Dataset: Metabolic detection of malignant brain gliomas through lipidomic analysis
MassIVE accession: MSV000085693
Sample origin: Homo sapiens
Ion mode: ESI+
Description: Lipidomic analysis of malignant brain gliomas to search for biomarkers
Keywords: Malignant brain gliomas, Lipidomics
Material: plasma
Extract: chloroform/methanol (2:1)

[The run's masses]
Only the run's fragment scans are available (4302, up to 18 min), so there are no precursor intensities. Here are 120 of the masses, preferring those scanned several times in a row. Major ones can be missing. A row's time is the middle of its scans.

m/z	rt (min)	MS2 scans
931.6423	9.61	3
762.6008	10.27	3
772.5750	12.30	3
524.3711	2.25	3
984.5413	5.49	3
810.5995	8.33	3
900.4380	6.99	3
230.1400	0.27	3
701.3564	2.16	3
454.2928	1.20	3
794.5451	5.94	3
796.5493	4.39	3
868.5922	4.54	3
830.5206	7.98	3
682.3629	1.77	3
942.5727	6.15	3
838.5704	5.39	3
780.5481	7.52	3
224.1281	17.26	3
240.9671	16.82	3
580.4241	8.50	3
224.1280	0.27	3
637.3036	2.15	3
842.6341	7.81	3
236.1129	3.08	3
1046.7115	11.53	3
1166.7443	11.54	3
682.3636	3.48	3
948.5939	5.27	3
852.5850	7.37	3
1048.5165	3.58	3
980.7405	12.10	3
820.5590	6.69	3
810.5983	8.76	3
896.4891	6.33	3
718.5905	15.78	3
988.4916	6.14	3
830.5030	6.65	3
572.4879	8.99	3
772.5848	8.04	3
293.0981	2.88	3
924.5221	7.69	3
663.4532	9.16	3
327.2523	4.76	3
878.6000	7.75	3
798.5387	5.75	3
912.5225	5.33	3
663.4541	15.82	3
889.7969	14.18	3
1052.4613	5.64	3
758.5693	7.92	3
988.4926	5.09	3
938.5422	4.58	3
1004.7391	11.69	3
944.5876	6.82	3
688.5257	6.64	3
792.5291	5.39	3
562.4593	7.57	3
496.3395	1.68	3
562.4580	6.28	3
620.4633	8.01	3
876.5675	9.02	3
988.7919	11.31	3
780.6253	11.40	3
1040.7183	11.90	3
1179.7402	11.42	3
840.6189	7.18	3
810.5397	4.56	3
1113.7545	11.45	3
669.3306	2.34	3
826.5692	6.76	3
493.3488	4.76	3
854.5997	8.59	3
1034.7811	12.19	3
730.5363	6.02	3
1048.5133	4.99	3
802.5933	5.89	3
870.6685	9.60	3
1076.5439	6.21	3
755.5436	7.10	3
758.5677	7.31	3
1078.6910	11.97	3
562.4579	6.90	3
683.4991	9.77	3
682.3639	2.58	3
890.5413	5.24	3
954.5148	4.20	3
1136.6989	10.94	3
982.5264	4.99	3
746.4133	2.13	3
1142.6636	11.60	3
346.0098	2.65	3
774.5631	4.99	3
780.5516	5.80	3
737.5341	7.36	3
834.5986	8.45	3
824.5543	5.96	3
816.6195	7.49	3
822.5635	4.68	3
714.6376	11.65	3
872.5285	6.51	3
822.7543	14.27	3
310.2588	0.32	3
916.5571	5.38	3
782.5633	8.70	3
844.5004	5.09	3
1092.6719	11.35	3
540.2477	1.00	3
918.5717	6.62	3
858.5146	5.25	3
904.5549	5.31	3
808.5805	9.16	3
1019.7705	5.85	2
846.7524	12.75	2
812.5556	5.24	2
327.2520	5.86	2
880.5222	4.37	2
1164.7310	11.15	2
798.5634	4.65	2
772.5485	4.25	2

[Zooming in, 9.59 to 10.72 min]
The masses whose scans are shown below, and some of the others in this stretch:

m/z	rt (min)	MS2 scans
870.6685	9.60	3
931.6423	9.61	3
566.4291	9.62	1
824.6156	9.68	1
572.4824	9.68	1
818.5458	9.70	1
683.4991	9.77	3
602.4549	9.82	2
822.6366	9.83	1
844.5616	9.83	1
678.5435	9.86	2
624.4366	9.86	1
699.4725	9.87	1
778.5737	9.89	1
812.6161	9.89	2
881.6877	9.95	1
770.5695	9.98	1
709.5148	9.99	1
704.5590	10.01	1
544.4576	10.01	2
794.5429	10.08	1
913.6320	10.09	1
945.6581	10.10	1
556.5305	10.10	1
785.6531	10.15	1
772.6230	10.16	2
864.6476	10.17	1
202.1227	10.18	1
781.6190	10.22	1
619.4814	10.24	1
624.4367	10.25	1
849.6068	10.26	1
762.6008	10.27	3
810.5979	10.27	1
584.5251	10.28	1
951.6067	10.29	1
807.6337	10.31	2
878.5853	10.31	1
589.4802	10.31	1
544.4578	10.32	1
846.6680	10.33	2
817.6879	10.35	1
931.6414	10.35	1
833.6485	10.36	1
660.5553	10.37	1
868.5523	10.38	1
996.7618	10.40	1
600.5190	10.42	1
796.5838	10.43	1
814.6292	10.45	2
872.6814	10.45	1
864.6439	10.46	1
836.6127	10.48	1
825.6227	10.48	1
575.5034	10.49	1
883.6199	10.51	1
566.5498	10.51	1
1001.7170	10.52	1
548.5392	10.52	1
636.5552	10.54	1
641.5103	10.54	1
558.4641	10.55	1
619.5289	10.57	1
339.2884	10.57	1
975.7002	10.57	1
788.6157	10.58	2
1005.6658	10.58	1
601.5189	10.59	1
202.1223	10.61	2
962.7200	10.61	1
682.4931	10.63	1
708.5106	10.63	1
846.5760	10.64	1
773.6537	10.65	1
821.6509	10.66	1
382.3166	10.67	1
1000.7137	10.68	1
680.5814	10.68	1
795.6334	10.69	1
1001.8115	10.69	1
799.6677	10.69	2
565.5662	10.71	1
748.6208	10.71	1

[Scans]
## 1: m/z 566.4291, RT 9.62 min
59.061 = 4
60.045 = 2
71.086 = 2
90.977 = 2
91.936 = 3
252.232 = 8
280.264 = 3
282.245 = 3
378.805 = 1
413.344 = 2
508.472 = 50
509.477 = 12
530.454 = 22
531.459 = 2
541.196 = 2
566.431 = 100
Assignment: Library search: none. No confident formula. Mass differences fit HCl to 530.454. Low-mass fragments fit 59.061 C2H7N2+.

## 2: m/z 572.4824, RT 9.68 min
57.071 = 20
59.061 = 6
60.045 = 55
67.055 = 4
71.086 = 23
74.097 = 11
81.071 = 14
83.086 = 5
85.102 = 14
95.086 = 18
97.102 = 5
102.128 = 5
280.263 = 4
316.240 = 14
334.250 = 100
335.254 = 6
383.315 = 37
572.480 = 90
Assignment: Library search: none. No confident formula. Low-mass fragments fit 95.086 C7H11+, 85.102 C6H13+, 81.071 C6H9+, 74.097 C4H12N+, 71.086 C5H11+, 60.045 C2H6NO+, 59.061 C2H7N2+, 57.071 C4H9+.

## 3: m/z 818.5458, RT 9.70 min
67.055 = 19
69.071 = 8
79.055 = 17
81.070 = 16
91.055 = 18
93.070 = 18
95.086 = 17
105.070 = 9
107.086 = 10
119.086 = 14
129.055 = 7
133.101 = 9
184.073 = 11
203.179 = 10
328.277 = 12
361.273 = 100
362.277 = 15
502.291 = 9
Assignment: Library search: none. No confident formula. Low-mass fragments fit 119.086 C9H11+, 107.086 C8H11+, 105.070 C8H9+, 95.086 C7H11+, 93.070 C7H9+, 91.055 C7H7+, 81.070 C6H9+, 79.055 C6H7+, 69.071 C5H9+, 67.055 C5H7+. Possible markers: 91.055 (benzyl or tropylium).

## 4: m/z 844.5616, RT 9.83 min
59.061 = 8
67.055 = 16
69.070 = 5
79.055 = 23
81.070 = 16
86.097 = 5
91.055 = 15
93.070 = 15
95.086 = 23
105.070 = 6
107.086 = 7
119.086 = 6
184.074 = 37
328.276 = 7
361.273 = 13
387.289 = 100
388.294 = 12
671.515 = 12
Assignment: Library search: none. No confident formula. Low-mass fragments fit 119.086 C9H11+, 107.086 C8H11+, 105.070 C8H9+, 95.086 C7H11+, 93.070 C7H9+, 91.055 C7H7+, 86.097 C5H12N+, 81.070 C6H9+, 79.055 C6H7+, 69.070 C5H9+, 67.055 C5H7+, 59.061 C2H7N2+. Possible markers: 91.055 (benzyl or tropylium).

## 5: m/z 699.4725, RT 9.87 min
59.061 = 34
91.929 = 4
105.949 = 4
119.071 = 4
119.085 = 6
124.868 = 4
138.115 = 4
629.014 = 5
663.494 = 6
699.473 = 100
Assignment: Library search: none. No confident formula. Low-mass fragments fit 119.085 C9H11+, 119.071 C5H11O3+, 59.061 C2H7N2+.

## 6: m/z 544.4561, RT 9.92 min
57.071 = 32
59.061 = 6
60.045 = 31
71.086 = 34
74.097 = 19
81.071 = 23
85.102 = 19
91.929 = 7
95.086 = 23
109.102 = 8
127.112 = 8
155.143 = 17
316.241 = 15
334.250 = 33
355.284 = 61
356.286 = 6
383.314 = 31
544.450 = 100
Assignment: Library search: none. Candidate ion formulas, none certain: C31H62NO6+ 0.73. Assuming C31H62NO6+: assigned product ions: 383.314 C23H43O4+, 355.284 C21H39O4+, 155.143 C10H19O+, 127.112 C8H15O+, 109.102 C8H13+, 95.086 C7H11+, 85.102 C6H13+, 81.071 C6H9+, 71.086 C5H11+, 57.071 C4H9+.

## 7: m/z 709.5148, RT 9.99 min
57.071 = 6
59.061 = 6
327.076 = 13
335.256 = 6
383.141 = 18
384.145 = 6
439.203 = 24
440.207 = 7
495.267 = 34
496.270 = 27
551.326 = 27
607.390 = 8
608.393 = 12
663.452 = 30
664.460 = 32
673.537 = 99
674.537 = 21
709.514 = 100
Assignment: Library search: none. No confident formula. Mass differences fit C2H7N to 664.460. Low-mass fragments fit 59.061 C2H7N2+, 57.071 C4H9+.

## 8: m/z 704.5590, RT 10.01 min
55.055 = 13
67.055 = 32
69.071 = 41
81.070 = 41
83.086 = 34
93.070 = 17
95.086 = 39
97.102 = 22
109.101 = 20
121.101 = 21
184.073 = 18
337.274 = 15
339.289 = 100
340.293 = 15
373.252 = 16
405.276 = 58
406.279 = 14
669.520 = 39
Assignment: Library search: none. Candidate ion formulas, none certain: C39H79NO7P+ 0.74. Top candidate: [M+H]+ of C39H78NO7P. Assuming C39H79NO7P+: assigned product ions: 669.520 C39H74O6P+, 405.276 C21H42O5P+, 339.289 C21H39O3+, 337.274 C21H37O3+, 184.073 C5H15NO4P+, 121.101 C9H13+, 109.101 C8H13+, 97.102 C7H13+, 95.086 C7H11+, 93.070 C7H9+, 83.086 C6H11+, 81.070 C6H9+, 69.071 C5H9+, 67.055 C5H7+, 55.055 C4H7+.

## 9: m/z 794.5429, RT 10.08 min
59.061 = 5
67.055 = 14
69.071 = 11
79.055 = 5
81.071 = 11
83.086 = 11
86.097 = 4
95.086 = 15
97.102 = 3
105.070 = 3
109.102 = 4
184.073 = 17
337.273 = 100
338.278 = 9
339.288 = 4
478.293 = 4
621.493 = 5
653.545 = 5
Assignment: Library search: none. No confident formula. Low-mass fragments fit 95.086 C7H11+, 83.086 C6H11+, 81.071 C6H9+, 79.055 C6H7+, 69.071 C5H9+, 67.055 C5H7+, 59.061 C2H7N2+.

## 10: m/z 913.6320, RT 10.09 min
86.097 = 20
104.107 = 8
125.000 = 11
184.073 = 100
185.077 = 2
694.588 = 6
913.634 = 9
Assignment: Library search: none. No confident formula. Low-mass fragments fit 104.107 C5H14NO+, 86.097 C5H12N+.

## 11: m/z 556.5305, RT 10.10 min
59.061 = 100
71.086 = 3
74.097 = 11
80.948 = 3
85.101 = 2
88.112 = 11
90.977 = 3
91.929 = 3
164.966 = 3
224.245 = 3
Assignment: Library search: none. No confident formula. Low-mass fragments fit 88.112 C5H14N+, 74.097 C4H12N+, 59.061 C2H7N2+.

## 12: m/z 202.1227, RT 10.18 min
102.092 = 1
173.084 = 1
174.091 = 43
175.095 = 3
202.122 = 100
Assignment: [M+H]+ of C13H15NO; best candidate, uncertain: 6-ethoxy-2,4-dimethylquinoline, CCOc1ccc2nc(C)cc(C)c2c1. (p = 0.66).
Candidates for C13H15NO [M+H]+, with the chance of each:
6-ethoxy-2,4-dimethylquinoline, CCOc1ccc2nc(C)cc(C)c2c1 66%
not listed 34%
Assigned peaks:
174.091 C11H12NO+ (loss of C2H4)
202.122 C13H16NO+ precursor

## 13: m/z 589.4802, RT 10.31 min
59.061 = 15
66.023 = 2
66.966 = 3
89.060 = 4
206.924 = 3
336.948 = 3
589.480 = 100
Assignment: Composition C35H66NaO5+; not identified further. Another ion of the same compound would help confirm this.

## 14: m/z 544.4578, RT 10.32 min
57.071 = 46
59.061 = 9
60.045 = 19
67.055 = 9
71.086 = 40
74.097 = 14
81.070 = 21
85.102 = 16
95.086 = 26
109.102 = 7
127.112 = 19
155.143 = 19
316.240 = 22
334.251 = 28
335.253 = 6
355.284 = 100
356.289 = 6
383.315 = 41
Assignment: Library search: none. Candidate ion formulas, none certain: C31H62NO6+ 0.66. Assuming C31H62NO6+: peaks explained: 383.315 C23H43O4+, 355.284 C21H39O4+, 155.143 C10H19O+, 127.112 C8H15O+, 109.102 C8H13+, 95.086 C7H11+, 85.102 C6H13+, 81.070 C6H9+, 71.086 C5H11+, 67.055 C5H7+, 57.071 C4H9+.

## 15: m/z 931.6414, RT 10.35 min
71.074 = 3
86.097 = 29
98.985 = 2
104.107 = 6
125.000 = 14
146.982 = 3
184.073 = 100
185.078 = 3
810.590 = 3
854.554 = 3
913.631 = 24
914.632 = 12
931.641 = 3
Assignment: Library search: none. No confident formula. Mass differences fit H2O to 913.631. Low-mass fragments fit 104.107 C5H14NO+, 86.097 C5H12N+.

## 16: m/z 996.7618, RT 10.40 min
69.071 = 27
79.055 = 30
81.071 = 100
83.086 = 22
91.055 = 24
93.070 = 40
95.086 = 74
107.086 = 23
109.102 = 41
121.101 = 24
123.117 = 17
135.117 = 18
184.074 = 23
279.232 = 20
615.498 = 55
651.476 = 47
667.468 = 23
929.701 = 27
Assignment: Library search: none. No confident formula. Low-mass fragments fit 135.117 C10H15+, 123.117 C9H15+, 121.101 C9H13+, 109.102 C8H13+, 107.086 C8H11+, 95.086 C7H11+, 93.070 C7H9+, 91.055 C7H7+, 83.086 C6H11+, 81.071 C6H9+, 79.055 C6H7+, 69.071 C5H9+. Possible markers: 91.055 (benzyl or tropylium).

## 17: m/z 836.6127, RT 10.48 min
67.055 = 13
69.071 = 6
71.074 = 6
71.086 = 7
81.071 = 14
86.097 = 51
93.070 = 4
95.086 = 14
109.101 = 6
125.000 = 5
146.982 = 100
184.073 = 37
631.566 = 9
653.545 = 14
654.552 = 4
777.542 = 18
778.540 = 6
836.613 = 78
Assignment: Likely formula C46H88NO8P ([M+Na]+, ion C46H88NNaO8P+). (p = 0.85).
Assigned peaks:
67.055 C5H7+
69.071 C5H9+
71.086 C5H11+
81.071 C6H9+
86.097 C5H12N+
93.070 C7H9+
95.086 C7H11+
109.101 C8H13+
146.982 C2H5NaO4P+
777.542 C43H79NaO8P+ (loss of C3H9N)
778.540 C42H78NNaO8P+ (loss of C4H10)
836.613 C46H88NNaO8P+ precursor

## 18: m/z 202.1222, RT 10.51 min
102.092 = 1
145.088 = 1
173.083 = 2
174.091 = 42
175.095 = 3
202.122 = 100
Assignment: [M+H]+ of C13H15NO; best candidate, uncertain: 6-ethoxy-2,4-dimethylquinoline, CCOc1ccc2nc(C)cc(C)c2c1. (p = 0.66).
Candidates for C13H15NO [M+H]+, with the chance of each:
6-ethoxy-2,4-dimethylquinoline, CCOc1ccc2nc(C)cc(C)c2c1 66%
not listed 34%
Assigned peaks:
174.091 C11H12NO+ (loss of C2H4)
202.122 C13H16NO+ precursor

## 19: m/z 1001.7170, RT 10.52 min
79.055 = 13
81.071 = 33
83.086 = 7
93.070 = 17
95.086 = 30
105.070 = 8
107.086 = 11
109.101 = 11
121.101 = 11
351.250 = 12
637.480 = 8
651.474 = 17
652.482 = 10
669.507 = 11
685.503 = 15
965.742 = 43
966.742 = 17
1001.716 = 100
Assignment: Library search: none. No confident formula. Mass differences fit HCl to 965.742. Low-mass fragments fit 121.101 C9H13+, 109.101 C8H13+, 107.086 C8H11+, 105.070 C8H9+, 95.086 C7H11+, 93.070 C7H9+, 83.086 C6H11+, 81.071 C6H9+, 79.055 C6H7+.

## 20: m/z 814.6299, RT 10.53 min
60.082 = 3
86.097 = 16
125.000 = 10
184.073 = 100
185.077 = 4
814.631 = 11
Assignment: Appears at about the same time as scan 17, and the two masses fit one molecule, C46H88NO8P, as [M+Na]+ there and [M+H]+ here. Fragments are those of a phosphatidylcholine. Mass fits PC 38:2, C46H88NO8P, as [M+H]+.
Assigned peaks:
86.097 C5H12N+
125.000 C2H6O4P+
184.073 C5H15NO4P+
814.631 C46H89NO8P+ precursor

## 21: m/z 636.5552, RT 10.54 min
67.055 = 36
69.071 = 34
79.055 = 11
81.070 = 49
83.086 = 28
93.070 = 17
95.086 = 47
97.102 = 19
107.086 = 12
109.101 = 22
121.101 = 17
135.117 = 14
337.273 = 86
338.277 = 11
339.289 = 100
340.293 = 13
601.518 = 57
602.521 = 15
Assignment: DG 18:1_18:2, C39H70O5, [M+NH4]+; diacylglycerol by its class-specific fragments.
Assigned peaks:
67.055 C5H7+
69.071 C5H9+
79.055 C6H7+
81.070 C6H9+
83.086 C6H11+
93.070 C7H9+
95.086 C7H11+
97.102 C7H13+
107.086 C8H11+
109.101 C8H13+
121.101 C9H13+
135.117 C10H15+
337.273 C21H37O3+
339.289 C21H39O3+
601.518 C39H69O4+ (loss of H2O + NH3)

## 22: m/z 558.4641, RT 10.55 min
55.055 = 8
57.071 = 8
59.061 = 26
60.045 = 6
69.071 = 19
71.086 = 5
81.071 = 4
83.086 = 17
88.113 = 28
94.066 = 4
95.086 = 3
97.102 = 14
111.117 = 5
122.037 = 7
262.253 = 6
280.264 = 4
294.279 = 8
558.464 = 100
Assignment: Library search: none. No confident formula. Low-mass fragments fit 111.117 C8H15+, 97.102 C7H13+, 95.086 C7H11+, 94.066 C6H8N+, 88.113 C5H14N+, 83.086 C6H11+, 81.071 C6H9+, 71.086 C5H11+, 69.071 C5H9+, 60.045 C2H6NO+, 59.061 C2H7N2+, 57.071 C4H9+, 55.055 C4H7+.

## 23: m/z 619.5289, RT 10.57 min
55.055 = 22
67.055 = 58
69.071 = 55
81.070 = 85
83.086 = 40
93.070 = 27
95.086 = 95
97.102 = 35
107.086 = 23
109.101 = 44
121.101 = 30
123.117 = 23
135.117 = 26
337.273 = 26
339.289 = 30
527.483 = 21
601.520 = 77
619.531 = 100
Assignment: Elutes with scan 21, and together they fit one molecule, C39H70O5, as [M+NH4]+ there and [M+H]+ here. So this ion is probably C39H71O5+.
Assigned peaks:
55.055 C4H7+
67.055 C5H7+
69.071 C5H9+
81.070 C6H9+
83.086 C6H11+
93.070 C7H9+
95.086 C7H11+
97.102 C7H13+
107.086 C8H11+
109.101 C8H13+
121.101 C9H13+
123.117 C9H15+
135.117 C10H15+
337.273 C21H37O3+
339.289 C21H39O3+
527.483 C36H63O2+ (loss of C3H8O3)
601.520 C39H69O4+ (loss of H2O)
619.531 C39H71O5+ precursor

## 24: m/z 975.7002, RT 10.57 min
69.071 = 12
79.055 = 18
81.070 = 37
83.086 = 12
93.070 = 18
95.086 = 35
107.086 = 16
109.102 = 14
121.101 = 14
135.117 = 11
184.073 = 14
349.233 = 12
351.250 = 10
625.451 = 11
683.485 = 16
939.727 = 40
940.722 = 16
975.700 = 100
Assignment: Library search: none. No confident formula. Mass differences fit HCl to 939.727. Low-mass fragments fit 135.117 C10H15+, 121.101 C9H13+, 109.102 C8H13+, 107.086 C8H11+, 95.086 C7H11+, 93.070 C7H9+, 83.086 C6H11+, 81.070 C6H9+, 79.055 C6H7+, 69.071 C5H9+.

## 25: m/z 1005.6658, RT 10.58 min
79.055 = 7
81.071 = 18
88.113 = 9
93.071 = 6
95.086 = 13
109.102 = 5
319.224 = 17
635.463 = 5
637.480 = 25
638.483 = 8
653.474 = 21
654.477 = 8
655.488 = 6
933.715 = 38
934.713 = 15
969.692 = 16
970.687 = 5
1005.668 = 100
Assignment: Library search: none. No confident formula. Mass differences fit HCl to 969.692. Low-mass fragments fit 109.102 C8H13+, 95.086 C7H11+, 93.071 C7H9+, 88.113 C5H14N+, 81.071 C6H9+, 79.055 C6H7+.

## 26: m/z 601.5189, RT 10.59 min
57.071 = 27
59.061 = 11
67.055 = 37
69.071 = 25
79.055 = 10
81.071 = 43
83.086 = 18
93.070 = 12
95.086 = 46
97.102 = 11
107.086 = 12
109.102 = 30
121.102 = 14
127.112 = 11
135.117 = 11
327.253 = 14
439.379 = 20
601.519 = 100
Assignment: Elutes with scan 21, and the two masses fit one molecule, C39H70O5, as [M+NH4]+ there and [M+H-H2O]+ here. That would make the ion C39H69O4+.
Assigned peaks:
57.071 C4H9+
67.055 C5H7+
69.071 C5H9+
79.055 C6H7+
81.071 C6H9+
83.086 C6H11+
93.070 C7H9+
95.086 C7H11+
97.102 C7H13+
107.086 C8H11+
109.102 C8H13+
121.102 C9H13+
127.112 C8H15O+
135.117 C10H15+
327.253 C19H35O4+
439.379 C27H51O4+
601.519 C39H69O4+ precursor

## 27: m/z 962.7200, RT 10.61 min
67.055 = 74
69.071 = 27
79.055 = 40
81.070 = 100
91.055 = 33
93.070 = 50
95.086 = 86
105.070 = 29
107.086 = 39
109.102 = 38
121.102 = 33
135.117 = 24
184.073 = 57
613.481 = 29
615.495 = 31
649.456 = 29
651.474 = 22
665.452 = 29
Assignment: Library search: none. No confident formula. Low-mass fragments fit 135.117 C10H15+, 121.102 C9H13+, 109.102 C8H13+, 107.086 C8H11+, 105.070 C8H9+, 95.086 C7H11+, 93.070 C7H9+, 91.055 C7H7+, 81.070 C6H9+, 79.055 C6H7+, 69.071 C5H9+, 67.055 C5H7+. Possible markers: 91.055 (benzyl or tropylium).

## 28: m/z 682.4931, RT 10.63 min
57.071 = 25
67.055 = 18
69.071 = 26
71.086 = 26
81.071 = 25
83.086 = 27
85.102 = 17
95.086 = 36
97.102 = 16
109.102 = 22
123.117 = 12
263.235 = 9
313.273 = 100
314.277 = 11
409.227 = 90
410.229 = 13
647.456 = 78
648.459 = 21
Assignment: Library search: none. No confident formula. Mass differences fit H2O + NH3 to 647.456. Low-mass fragments fit 123.117 C9H15+, 109.102 C8H13+, 97.102 C7H13+, 95.086 C7H11+, 85.102 C6H13+, 83.086 C6H11+, 81.071 C6H9+, 71.086 C5H11+, 69.071 C5H9+, 67.055 C5H7+, 57.071 C4H9+.

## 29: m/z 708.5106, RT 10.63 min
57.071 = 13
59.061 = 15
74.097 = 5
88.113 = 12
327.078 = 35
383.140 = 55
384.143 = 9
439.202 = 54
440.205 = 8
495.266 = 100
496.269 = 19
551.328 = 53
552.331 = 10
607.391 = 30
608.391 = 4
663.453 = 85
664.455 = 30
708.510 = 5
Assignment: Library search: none. No confident formula. Mass differences fit C2H7N to 663.453. Low-mass fragments fit 88.113 C5H14N+, 59.061 C2H7N2+, 57.071 C4H9+.

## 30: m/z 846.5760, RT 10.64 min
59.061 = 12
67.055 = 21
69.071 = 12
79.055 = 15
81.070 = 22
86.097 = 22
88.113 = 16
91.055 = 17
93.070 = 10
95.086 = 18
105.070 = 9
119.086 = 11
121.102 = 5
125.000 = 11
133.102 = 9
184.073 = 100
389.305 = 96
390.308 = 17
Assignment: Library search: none. No confident formula. Low-mass fragments fit 133.102 C10H13+, 119.086 C9H11+, 105.070 C8H9+, 95.086 C7H11+, 93.070 C7H9+, 91.055 C7H7+, 88.113 C5H14N+, 86.097 C5H12N+, 81.070 C6H9+, 79.055 C6H7+, 69.071 C5H9+, 67.055 C5H7+, 59.061 C2H7N2+. Possible markers: 91.055 (benzyl or tropylium).

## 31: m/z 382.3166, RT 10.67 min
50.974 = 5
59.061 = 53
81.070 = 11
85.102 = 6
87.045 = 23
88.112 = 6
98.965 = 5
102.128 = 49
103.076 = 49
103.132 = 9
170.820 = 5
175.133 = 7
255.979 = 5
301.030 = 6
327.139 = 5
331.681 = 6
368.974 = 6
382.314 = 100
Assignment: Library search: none. Candidate ion formulas, none certain: C20H40N5O2+ 0.26. Low-mass fragments fit 102.128 C6H16N+, 88.112 C5H14N+, 87.045 C4H7O2+, 85.102 C6H13+, 81.070 C6H9+, 59.061 C2H7N2+.

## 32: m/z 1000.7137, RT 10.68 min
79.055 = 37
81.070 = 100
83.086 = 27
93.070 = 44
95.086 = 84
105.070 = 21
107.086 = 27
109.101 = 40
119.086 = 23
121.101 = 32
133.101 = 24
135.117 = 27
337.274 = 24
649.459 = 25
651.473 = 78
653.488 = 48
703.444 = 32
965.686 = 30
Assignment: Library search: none. No confident formula. Mass differences fit H2O + NH3 to 965.686. Low-mass fragments fit 135.117 C10H15+, 133.101 C10H13+, 121.101 C9H13+, 119.086 C9H11+, 109.101 C8H13+, 107.086 C8H11+, 105.070 C8H9+, 95.086 C7H11+, 93.070 C7H9+, 83.086 C6H11+, 81.070 C6H9+, 79.055 C6H7+.

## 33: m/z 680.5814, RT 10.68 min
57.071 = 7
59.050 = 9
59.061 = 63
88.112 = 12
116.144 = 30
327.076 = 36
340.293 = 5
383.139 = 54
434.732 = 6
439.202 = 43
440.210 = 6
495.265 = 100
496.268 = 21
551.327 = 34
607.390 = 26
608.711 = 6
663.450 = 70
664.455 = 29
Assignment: Best ion formula, uncertain: C41H78NO6+. Another ion of the same compound would help confirm this. Much of the strong signal is not assigned to this ion.

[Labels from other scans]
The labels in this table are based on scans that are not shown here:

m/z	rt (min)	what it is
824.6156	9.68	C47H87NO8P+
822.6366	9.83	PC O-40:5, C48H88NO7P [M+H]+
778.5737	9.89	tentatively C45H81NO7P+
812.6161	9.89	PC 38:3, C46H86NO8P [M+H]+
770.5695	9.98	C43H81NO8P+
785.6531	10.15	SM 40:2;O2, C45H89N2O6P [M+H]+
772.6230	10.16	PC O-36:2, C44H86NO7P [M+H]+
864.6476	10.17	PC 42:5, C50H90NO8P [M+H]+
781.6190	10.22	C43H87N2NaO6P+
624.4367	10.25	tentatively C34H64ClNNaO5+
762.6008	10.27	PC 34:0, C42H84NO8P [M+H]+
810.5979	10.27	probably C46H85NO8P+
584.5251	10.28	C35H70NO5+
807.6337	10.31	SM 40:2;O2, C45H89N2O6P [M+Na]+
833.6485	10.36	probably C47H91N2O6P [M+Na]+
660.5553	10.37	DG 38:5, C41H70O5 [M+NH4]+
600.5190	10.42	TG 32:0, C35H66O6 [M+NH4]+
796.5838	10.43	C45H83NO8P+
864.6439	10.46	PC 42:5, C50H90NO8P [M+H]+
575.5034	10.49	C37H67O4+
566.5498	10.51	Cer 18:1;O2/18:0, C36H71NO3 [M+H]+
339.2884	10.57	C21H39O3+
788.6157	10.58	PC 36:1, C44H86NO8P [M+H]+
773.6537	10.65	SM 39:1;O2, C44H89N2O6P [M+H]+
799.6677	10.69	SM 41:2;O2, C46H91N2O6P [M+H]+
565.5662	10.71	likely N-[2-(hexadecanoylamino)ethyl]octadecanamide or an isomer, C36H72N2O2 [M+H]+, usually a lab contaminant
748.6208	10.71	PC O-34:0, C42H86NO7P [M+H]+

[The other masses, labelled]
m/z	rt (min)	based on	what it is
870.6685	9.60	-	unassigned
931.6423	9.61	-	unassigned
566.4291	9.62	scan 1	unassigned
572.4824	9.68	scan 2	unassigned
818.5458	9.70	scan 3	unassigned
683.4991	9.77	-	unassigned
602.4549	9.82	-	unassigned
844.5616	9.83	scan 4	unassigned
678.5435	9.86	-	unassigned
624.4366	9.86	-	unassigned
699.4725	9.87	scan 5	unassigned
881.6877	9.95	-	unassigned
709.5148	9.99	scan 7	unassigned
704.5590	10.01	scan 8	unassigned
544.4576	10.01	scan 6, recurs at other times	unassigned (perhaps background, or a peak's tail)
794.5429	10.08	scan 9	unassigned
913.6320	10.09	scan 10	unassigned
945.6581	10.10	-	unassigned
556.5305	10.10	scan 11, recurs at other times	unassigned (perhaps background, or a peak's tail)
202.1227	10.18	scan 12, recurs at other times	tentatively 6-ethoxy-2,4-dimethylquinoline, C13H15NO [M+H]+ (perhaps background, or a peak's tail)
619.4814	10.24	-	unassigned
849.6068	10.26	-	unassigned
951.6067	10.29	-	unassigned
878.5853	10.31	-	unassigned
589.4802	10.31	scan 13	probably C35H66NaO5+
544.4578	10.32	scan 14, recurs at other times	unassigned (perhaps background, or a peak's tail)
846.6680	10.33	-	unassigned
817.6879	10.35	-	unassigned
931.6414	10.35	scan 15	unassigned
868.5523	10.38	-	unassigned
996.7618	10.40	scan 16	unassigned
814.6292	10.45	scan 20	PC 38:2, C46H88NO8P [M+H]+
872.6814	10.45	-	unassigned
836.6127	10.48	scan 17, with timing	probably [M+Na]+ of the molecule that gives 814.6292 (PC 38:2)
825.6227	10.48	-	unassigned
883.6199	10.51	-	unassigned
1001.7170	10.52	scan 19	unassigned
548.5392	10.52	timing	probably [M+H-H2O]+ of the molecule that gives 566.5498 (Cer 18:1;O2/18:0)
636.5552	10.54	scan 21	DG 18:1_18:2, C39H70O5 [M+NH4]+
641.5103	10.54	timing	probably [M+Na]+ of the molecule that gives 636.5552 (DG 18:1_18:2)
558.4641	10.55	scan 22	unassigned
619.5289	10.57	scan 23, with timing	probably [M+H]+ of the molecule that gives 636.5552 (DG 18:1_18:2)
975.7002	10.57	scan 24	unassigned
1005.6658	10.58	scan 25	unassigned
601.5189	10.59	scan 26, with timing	probably [M+H-H2O]+ of the molecule that gives 636.5552 (DG 18:1_18:2)
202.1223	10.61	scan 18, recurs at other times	tentatively 6-ethoxy-2,4-dimethylquinoline, C13H15NO [M+H]+ (perhaps background, or a peak's tail)
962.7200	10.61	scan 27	unassigned
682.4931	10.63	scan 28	unassigned
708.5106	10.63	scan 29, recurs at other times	unassigned (perhaps background, or a peak's tail)
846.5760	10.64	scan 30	unassigned
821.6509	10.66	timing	probably [M+Na]+ of the molecule that gives 799.6677 (SM 41:2;O2)
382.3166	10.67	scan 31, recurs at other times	unassigned (perhaps background, or a peak's tail)
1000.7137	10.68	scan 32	unassigned
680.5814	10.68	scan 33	tentatively C41H78NO6+ (the spectrum may be mixed)
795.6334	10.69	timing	probably [M+Na]+ of the molecule that gives 773.6537 (SM 39:1;O2)
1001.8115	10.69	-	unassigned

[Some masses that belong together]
- At 10.45 min, 2 masses probably come from one molecule, PC 38:2 (C46H88NO8P): 814.6292 [M+H]+ and 836.6127 [M+Na]+.
- At 10.51 min, 2 masses probably come from one molecule, Cer 18:1;O2/18:0 (C36H71NO3): 566.5498 [M+H]+ and 548.5392 [M+H-H2O]+.
- At 10.54 min, 4 masses probably come from one molecule, DG 18:1_18:2 (C39H70O5): 636.5552 [M+NH4]+, 619.5289 [M+H]+, 641.5103 [M+Na]+ and 601.5189 [M+H-H2O]+.
- At 10.65 min, 2 masses probably come from one molecule, SM 39:1;O2 (C44H89N2O6P): 773.6537 [M+H]+ and 795.6334 [M+Na]+.
- At 10.69 min, 2 masses probably come from one molecule, SM 41:2;O2 (C46H91N2O6P): 799.6677 [M+H]+ and 821.6509 [M+Na]+.